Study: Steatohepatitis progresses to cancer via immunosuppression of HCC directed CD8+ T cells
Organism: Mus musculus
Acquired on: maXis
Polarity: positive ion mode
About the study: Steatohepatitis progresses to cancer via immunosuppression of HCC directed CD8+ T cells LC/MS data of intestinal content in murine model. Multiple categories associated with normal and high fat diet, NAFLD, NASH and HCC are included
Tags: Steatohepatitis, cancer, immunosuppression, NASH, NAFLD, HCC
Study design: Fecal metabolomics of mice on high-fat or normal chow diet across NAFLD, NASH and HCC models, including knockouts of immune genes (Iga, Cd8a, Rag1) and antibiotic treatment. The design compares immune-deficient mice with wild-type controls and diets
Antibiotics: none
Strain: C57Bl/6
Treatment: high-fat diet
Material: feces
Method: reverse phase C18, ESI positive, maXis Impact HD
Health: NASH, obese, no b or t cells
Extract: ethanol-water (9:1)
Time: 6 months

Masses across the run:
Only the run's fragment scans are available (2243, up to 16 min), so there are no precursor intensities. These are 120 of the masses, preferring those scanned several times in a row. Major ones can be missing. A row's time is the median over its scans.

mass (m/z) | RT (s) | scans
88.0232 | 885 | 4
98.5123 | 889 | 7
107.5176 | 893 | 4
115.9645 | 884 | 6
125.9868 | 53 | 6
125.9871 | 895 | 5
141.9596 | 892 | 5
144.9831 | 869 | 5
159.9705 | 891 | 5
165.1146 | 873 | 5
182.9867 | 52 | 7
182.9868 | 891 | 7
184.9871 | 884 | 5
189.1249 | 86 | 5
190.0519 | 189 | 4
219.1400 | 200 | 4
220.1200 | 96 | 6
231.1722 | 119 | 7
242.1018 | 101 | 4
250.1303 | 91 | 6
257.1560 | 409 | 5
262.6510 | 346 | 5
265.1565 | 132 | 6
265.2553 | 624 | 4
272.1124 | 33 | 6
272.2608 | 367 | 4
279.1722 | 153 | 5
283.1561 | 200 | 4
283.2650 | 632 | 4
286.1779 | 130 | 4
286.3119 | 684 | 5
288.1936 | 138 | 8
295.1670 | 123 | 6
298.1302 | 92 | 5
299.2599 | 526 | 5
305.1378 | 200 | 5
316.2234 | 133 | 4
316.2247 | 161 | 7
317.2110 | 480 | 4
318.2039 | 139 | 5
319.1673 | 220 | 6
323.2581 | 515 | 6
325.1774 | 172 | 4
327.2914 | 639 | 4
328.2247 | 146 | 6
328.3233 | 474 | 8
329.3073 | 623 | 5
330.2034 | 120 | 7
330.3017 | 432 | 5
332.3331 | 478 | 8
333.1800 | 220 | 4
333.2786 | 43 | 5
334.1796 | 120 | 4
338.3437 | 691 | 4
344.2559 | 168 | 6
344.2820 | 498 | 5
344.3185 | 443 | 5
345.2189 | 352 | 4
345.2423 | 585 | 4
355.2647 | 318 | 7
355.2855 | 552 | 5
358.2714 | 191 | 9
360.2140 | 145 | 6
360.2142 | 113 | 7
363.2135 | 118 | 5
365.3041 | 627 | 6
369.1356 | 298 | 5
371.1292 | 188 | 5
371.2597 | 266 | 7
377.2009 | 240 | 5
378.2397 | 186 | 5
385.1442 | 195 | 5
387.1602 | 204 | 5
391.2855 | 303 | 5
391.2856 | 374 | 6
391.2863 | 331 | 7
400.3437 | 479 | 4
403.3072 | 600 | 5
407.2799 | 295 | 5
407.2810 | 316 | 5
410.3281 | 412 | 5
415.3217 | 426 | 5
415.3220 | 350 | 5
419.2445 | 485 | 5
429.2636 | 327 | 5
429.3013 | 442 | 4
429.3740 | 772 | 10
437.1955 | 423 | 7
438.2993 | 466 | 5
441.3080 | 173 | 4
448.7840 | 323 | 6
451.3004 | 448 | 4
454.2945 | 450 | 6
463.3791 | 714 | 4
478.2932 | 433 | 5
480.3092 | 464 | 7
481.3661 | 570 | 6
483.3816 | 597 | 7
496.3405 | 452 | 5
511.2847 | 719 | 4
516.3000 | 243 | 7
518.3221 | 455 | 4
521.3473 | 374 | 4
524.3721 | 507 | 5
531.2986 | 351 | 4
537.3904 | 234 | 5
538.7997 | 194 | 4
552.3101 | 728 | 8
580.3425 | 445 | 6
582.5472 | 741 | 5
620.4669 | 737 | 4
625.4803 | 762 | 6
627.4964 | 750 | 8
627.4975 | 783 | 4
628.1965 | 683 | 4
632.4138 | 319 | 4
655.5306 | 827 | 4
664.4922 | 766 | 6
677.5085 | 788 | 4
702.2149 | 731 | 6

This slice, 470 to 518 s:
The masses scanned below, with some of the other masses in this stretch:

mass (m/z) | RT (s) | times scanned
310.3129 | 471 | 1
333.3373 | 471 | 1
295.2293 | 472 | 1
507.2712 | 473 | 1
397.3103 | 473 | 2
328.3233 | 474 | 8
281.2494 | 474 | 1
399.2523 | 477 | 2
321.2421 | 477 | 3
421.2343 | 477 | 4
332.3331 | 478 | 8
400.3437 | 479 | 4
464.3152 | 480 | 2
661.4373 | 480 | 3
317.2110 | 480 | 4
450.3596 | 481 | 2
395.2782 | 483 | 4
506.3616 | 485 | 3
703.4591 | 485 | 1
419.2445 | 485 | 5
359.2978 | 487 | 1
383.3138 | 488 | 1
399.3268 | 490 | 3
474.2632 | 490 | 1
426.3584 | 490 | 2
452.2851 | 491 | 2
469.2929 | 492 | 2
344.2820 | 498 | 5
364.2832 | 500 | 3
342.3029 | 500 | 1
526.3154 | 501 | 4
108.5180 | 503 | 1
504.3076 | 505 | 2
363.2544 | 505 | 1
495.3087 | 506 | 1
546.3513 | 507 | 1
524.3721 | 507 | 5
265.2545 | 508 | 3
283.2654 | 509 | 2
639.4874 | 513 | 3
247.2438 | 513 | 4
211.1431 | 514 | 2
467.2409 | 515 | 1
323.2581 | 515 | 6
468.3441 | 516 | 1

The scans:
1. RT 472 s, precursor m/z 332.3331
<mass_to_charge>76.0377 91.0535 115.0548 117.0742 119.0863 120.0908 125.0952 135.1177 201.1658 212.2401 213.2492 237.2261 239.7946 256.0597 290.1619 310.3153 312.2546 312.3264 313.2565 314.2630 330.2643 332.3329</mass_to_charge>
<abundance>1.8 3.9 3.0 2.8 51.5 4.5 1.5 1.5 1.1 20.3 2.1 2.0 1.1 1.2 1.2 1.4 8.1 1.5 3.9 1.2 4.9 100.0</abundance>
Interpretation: Tentatively dodecyl-[(4-ethylphenyl)methyl]-dimethylazanium, CCCCCCCCCCCC[N+](C)(C)Cc1ccc(CC)cc1 or a related isomer (C23H42N, [M]+). Confidence 0.64. Class: Benzene and substituted derivatives. This scan alone may not settle the call.
Assigned peaks:
91.0535 = C7H7+
119.0863 = C9H11+
332.3329 = C23H42N+ (precursor)

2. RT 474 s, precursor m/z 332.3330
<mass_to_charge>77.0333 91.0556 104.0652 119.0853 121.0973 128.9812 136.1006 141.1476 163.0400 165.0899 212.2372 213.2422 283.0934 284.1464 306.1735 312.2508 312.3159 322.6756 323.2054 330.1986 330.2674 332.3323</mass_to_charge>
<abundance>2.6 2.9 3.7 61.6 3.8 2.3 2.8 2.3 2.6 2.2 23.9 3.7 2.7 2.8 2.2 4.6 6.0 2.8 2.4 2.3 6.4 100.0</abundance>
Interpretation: Best ion formula, uncertain: C23H42N+. Confidence 0.82.
Assigned peaks:
91.0556 = C7H7+
119.0853 = C9H11+
212.2372 = C14H30N+
332.3323 = C23H42N+ (precursor)

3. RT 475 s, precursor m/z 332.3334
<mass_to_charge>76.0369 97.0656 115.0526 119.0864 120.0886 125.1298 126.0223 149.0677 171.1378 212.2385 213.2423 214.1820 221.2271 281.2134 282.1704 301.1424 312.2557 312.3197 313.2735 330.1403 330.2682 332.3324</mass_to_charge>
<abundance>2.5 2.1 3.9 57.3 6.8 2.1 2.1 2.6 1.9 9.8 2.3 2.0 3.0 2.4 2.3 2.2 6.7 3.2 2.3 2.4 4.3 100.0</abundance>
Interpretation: Tentatively dodecyl-[(4-ethylphenyl)methyl]-dimethylazanium, CCCCCCCCCCCC[N+](C)(C)Cc1ccc(CC)cc1 or a related isomer (C23H42N, [M]+). Confidence 0.67. Class: Benzene and substituted derivatives. This scan alone may not settle the call.
Assigned peaks:
119.0864 = C9H11+
212.2385 = C14H30N+
221.2271 = C16H29+
332.3324 = C23H42N+ (precursor)

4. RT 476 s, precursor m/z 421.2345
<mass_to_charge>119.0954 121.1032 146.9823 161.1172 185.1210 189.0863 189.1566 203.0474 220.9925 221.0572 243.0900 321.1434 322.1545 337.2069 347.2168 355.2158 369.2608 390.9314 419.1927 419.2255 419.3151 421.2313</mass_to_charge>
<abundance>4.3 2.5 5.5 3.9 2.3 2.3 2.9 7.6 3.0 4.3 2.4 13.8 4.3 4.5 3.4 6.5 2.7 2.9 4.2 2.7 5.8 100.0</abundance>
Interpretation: Tentatively Tri(butoxyethyl)phosphate, CCCCOCCOP(=O)(OCCOCCCC)OCCOCCCC (C18H39O7P, [M+Na]+).

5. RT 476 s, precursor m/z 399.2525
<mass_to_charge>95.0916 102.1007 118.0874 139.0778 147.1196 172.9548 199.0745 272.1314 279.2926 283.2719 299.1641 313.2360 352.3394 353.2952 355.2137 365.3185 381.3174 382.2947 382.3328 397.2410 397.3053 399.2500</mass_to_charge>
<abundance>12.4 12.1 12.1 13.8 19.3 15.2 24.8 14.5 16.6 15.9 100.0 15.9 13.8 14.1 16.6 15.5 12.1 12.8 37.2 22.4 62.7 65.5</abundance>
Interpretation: Appears at about the same time as scan 4, and the two masses fit one molecule, C18H39O7P, as [M+Na]+ there and [M+H]+ here. Tentatively Tri(butoxyethyl)phosphate, CCCCOCCOP(=O)(OCCOCCCC)OCCOCCCC (C18H39O7P, [M+H]+). Some main peaks are unassigned, so the spectrum may be mixed.

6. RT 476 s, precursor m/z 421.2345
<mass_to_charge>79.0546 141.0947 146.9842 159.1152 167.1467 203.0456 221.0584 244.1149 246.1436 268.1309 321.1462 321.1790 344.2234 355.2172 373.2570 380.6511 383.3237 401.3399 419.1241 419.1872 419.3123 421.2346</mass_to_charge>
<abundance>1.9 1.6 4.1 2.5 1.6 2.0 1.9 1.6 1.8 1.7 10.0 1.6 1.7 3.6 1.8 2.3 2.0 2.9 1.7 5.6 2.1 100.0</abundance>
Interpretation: Tentatively Tri(butoxyethyl)phosphate, CCCCOCCOP(=O)(OCCOCCCC)OCCOCCCC (C18H39O7P, [M+Na]+).

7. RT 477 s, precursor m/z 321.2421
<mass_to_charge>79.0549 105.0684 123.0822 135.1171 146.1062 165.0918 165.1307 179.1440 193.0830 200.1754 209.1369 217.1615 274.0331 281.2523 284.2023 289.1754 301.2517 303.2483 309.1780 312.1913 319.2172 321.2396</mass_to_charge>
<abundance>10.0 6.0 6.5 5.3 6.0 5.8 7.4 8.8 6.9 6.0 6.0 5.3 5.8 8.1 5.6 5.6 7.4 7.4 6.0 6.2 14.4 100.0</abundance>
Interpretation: Best ion formula, uncertain: C20H33O3+.

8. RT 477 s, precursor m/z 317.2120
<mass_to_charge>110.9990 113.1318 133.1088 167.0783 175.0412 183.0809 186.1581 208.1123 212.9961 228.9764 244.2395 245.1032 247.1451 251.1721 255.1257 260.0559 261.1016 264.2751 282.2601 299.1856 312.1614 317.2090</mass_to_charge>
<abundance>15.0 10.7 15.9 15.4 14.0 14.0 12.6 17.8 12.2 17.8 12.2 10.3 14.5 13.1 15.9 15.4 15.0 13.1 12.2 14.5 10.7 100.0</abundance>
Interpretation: Best ion formula, uncertain: C18H30NaO3+. This ion alone may not settle the call. Some main peaks are unassigned, so the spectrum may be mixed.

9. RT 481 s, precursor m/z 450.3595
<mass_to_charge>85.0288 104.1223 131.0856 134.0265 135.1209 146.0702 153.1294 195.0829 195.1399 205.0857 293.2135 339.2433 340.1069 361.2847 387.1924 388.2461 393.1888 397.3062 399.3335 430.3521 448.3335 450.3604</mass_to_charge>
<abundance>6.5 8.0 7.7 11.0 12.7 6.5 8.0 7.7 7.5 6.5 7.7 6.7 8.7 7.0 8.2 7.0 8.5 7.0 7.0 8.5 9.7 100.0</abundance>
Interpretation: Best ion formula, uncertain: C27H48NO4+. This scan alone may not settle the call.

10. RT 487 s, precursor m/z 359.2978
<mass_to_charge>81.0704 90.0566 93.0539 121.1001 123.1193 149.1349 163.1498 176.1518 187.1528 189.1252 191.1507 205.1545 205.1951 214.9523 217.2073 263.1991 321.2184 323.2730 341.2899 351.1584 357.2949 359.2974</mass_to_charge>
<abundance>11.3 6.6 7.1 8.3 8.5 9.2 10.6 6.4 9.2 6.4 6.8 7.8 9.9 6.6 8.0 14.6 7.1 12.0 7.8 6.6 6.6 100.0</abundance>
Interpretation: The ion is C24H39O2+. This scan alone may not settle the call.

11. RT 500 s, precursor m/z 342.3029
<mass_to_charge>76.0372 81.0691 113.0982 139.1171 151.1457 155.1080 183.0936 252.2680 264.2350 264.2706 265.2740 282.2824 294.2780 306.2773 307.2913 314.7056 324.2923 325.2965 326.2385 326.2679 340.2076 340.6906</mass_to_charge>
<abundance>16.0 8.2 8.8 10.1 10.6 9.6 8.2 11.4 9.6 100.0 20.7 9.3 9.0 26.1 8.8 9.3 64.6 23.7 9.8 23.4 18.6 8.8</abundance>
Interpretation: Tentatively the lipid Cer 20:1;O2 (C20H39NO3, [M+H]+). Confidence 0.58.
Assigned peaks:
81.0691 = C6H9+
155.1080 = C9H15O2+
252.2680 = C17H34N+
264.2350 = C17H30NO+
264.2706 = C18H34N+
294.2780 = C19H36NO+
306.2773 = C20H36NO+
324.2923 = C20H38NO2+
326.2679 = C19H36NO3+

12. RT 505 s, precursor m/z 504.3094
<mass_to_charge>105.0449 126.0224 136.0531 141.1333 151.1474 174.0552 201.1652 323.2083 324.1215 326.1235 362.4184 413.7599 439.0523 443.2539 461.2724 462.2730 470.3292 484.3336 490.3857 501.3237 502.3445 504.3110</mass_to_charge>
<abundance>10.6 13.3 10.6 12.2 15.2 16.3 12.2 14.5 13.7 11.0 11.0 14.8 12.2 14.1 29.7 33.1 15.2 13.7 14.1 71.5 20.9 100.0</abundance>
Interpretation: The ion is C23H48NNaO7P+. This scan alone may not settle the call.

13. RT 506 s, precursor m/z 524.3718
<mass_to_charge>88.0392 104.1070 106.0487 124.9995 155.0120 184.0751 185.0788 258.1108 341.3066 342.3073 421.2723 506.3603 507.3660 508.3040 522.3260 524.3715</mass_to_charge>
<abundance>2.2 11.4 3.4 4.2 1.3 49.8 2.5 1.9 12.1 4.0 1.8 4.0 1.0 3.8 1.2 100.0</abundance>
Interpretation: [M+H]+ of LPC 18:0, C26H54NO7P (rule-based lipid annotation).
Assigned peaks:
88.0392 = C3H6NO2+
104.1070 = C5H14NO+
106.0487 = C3H8NO3+
124.9995 = C2H6O4P+
341.3066 = C21H41O3+
506.3603 = C26H53NO6P+
524.3715 = C26H55NO7P+ (precursor)

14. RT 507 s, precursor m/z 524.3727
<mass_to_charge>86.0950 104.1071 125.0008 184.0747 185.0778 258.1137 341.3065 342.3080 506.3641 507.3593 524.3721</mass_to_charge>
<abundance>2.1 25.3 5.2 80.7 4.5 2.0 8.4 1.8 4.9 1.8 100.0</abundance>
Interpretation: LPC 18:0, C26H54NO7P, [M+H]+; lysophosphatidylcholine by its class-specific fragments.
Assigned peaks:
104.1071 = C5H14NO+
125.0008 = C2H6O4P+
341.3065 = C21H41O3+
506.3641 = C26H53NO6P+
524.3721 = C26H55NO7P+ (precursor)

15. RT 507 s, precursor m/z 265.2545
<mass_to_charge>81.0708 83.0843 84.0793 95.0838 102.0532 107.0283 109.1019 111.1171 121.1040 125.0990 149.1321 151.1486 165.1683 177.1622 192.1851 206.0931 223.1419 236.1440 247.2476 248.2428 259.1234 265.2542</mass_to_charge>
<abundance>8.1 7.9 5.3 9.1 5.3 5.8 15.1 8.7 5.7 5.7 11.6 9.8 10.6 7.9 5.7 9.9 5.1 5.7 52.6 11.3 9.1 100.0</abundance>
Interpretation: Small ions: 151.1486 C11H19+, 111.1171 C8H15+, 109.1019 C8H13+, 81.0708 C6H9+.

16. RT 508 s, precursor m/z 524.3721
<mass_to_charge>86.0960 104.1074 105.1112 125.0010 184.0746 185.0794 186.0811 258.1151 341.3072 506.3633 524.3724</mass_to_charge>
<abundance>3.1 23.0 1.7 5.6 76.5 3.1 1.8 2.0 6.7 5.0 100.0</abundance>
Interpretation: Fragments are those of a lysophosphatidylcholine. Mass fits LPC 18:0, C26H54NO7P, as [M+H]+.
Assigned peaks:
86.0960 = C5H12N+
104.1074 = C5H14NO+
125.0010 = C2H6O4P+
506.3633 = C26H53NO6P+
524.3724 = C26H55NO7P+ (precursor)

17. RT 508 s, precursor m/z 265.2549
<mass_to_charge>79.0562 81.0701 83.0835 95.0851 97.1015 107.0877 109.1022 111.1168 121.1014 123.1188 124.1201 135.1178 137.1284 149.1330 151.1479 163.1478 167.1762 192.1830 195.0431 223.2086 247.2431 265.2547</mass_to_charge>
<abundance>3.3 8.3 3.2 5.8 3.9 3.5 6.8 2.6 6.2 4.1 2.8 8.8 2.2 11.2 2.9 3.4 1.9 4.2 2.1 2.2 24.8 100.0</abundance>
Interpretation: The ion is C18H33O+. Confidence 0.98.
Assigned peaks:
81.0701 = C6H9+
95.0851 = C7H11+
97.1015 = C7H13+
109.1022 = C8H13+
111.1168 = C8H15+
121.1014 = C9H13+
135.1178 = C10H15+
149.1330 = C11H17+
151.1479 = C11H19+
163.1478 = C12H19+
247.2431 = C18H31+
265.2547 = C18H33O+ (precursor)

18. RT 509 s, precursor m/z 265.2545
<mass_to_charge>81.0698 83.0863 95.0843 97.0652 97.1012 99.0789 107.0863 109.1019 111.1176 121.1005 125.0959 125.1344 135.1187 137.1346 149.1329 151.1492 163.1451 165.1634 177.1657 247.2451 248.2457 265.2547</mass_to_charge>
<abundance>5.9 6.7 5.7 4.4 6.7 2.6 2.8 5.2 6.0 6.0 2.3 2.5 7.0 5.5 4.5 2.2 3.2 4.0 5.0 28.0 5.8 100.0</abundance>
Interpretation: The ion is C18H33O+. Confidence 1.00. Class: Fatty Acyls.
Assigned peaks:
81.0698 = C6H9+
83.0863 = C6H11+
95.0843 = C7H11+
97.0652 = C6H9O+
97.1012 = C7H13+
99.0789 = C6H11O+
107.0863 = C8H11+
109.1019 = C8H13+
111.1176 = C8H15+
121.1005 = C9H13+
125.0959 = C8H13O+
149.1329 = C11H17+
151.1492 = C11H19+
165.1634 = C12H21+
265.2547 = C18H33O+ (precursor)

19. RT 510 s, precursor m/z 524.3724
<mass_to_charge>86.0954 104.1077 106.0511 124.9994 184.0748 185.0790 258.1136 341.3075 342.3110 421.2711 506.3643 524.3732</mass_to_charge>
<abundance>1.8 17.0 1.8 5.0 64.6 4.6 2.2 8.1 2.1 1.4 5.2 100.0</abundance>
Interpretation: [M+H]+ of LPC 18:0, C26H54NO7P (rule-based lipid annotation). The spectrum gives chain length, not branching or attachment site.
Assigned peaks:
104.1077 = C5H14NO+
124.9994 = C2H6O4P+
506.3643 = C26H53NO6P+
524.3732 = C26H55NO7P+ (precursor)

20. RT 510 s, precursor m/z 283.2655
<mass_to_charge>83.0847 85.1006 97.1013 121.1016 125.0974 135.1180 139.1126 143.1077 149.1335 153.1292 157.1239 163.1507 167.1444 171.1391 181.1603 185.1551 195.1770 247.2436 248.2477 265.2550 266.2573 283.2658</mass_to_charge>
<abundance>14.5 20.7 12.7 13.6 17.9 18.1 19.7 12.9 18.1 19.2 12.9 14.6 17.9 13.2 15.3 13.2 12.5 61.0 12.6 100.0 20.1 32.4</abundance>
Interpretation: The ion is C18H35O2+. Confidence 1.00.
Assigned peaks:
83.0847 = C6H11+
85.1006 = C6H13+
97.1013 = C7H13+
121.1016 = C9H13+
125.0974 = C8H13O+
135.1180 = C10H15+
139.1126 = C9H15O+
143.1077 = C8H15O2+
149.1335 = C11H17+
157.1239 = C9H17O2+
167.1444 = C11H19O+
171.1391 = C10H19O2+
181.1603 = C12H21O+
185.1551 = C11H21O2+
247.2436 = C18H31+
265.2550 = C18H33O+
283.2658 = C18H35O2+ (precursor)

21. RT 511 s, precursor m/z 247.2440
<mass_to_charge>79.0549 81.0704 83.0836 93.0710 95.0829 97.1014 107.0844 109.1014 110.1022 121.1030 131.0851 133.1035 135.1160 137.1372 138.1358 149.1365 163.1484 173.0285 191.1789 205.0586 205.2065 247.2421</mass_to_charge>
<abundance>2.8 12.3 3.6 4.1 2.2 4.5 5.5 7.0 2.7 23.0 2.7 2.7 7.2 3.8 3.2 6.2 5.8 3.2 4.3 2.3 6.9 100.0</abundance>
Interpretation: The ion is C18H31+. This scan alone may not settle the call.

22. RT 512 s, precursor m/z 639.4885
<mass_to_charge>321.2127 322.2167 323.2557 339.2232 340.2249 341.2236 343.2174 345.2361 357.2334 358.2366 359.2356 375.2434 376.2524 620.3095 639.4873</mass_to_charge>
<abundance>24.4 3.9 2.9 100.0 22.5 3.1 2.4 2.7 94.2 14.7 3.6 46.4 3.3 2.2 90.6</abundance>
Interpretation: Best ion formula, uncertain: C36H67N2O7+. The call may need more than this one scan.

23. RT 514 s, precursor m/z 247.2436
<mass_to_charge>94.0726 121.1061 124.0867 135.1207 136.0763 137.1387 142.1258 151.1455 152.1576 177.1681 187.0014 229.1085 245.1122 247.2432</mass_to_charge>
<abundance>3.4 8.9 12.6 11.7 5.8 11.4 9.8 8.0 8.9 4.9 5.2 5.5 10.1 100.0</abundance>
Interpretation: Best ion formula, uncertain: C18H31+. This scan alone may not settle the call.

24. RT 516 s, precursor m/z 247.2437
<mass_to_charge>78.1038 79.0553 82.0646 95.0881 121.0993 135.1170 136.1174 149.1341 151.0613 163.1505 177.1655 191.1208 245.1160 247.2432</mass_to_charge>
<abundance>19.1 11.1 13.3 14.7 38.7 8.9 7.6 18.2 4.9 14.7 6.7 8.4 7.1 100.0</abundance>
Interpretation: The ion is C18H31+. This scan alone may not settle the call.

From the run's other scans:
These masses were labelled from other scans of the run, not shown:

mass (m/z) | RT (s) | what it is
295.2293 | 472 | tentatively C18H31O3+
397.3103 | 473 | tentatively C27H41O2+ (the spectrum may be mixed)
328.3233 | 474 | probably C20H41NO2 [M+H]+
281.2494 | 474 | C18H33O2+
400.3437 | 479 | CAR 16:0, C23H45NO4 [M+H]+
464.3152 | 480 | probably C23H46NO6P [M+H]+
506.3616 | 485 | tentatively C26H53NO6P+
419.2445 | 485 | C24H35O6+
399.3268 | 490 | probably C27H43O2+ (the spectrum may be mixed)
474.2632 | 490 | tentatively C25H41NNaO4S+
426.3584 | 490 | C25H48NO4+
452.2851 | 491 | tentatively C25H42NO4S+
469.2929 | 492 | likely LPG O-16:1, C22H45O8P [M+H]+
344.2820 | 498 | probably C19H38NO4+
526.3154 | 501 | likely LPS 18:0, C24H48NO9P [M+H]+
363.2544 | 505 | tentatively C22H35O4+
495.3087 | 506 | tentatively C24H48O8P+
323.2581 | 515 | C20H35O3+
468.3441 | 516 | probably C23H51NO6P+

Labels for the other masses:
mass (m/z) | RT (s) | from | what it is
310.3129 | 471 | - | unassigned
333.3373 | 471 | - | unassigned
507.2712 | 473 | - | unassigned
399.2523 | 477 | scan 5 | tentatively Tri(butoxyethyl)phosphate, C18H39O7P [M+H]+ (the spectrum may be mixed), usually a lab contaminant
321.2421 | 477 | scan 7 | tentatively C20H33O3+
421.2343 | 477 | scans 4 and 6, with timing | probably [M+Na]+ of the molecule that gives 399.2523 (tentatively Tri(butoxyethyl)phosphate), usually a lab contaminant
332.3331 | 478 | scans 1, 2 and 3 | tentatively dodecyl-[(4-ethylphenyl)methyl]-dimethylazanium or an isomer, C23H42N [M]+, usually a lab contaminant
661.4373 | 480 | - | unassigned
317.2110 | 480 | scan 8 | tentatively C18H30NaO3+ (the spectrum may be mixed)
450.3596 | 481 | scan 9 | tentatively C27H48NO4+
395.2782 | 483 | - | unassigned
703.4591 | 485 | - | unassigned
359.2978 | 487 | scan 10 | probably C24H39O2+
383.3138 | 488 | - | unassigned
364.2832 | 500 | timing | probably [M+Na]+ of the molecule that gives 342.3029 (tentatively Cer 20:1;O2)
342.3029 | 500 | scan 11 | tentatively Cer 20:1;O2, C20H39NO3 [M+H]+
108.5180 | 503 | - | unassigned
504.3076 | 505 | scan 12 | probably C23H48NNaO7P+
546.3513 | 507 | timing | probably [M+Na]+ of the molecule that gives 524.3721 (LPC 18:0)
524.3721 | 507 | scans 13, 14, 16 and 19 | LPC 18:0, C26H54NO7P [M+H]+
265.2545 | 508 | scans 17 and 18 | C18H33O+
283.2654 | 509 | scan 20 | C18H35O2+
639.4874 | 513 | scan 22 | tentatively C36H67N2O7+
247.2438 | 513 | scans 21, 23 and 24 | probably C18H31+
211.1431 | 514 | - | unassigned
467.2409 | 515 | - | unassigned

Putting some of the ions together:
- At 477 s, 2 masses probably come from one molecule, tentatively Tri(butoxyethyl)phosphate (C18H39O7P), usually a lab contaminant: 399.2523 [M+H]+ and 421.2343 [M+Na]+.
- At 500 s, 2 masses probably come from one molecule, tentatively Cer 20:1;O2 (C20H39NO3): 342.3029 [M+H]+ and 364.2832 [M+Na]+.
- At 507 s, 2 masses probably come from one molecule, LPC 18:0 (C26H54NO7P): 524.3721 [M+H]+ and 546.3513 [M+Na]+.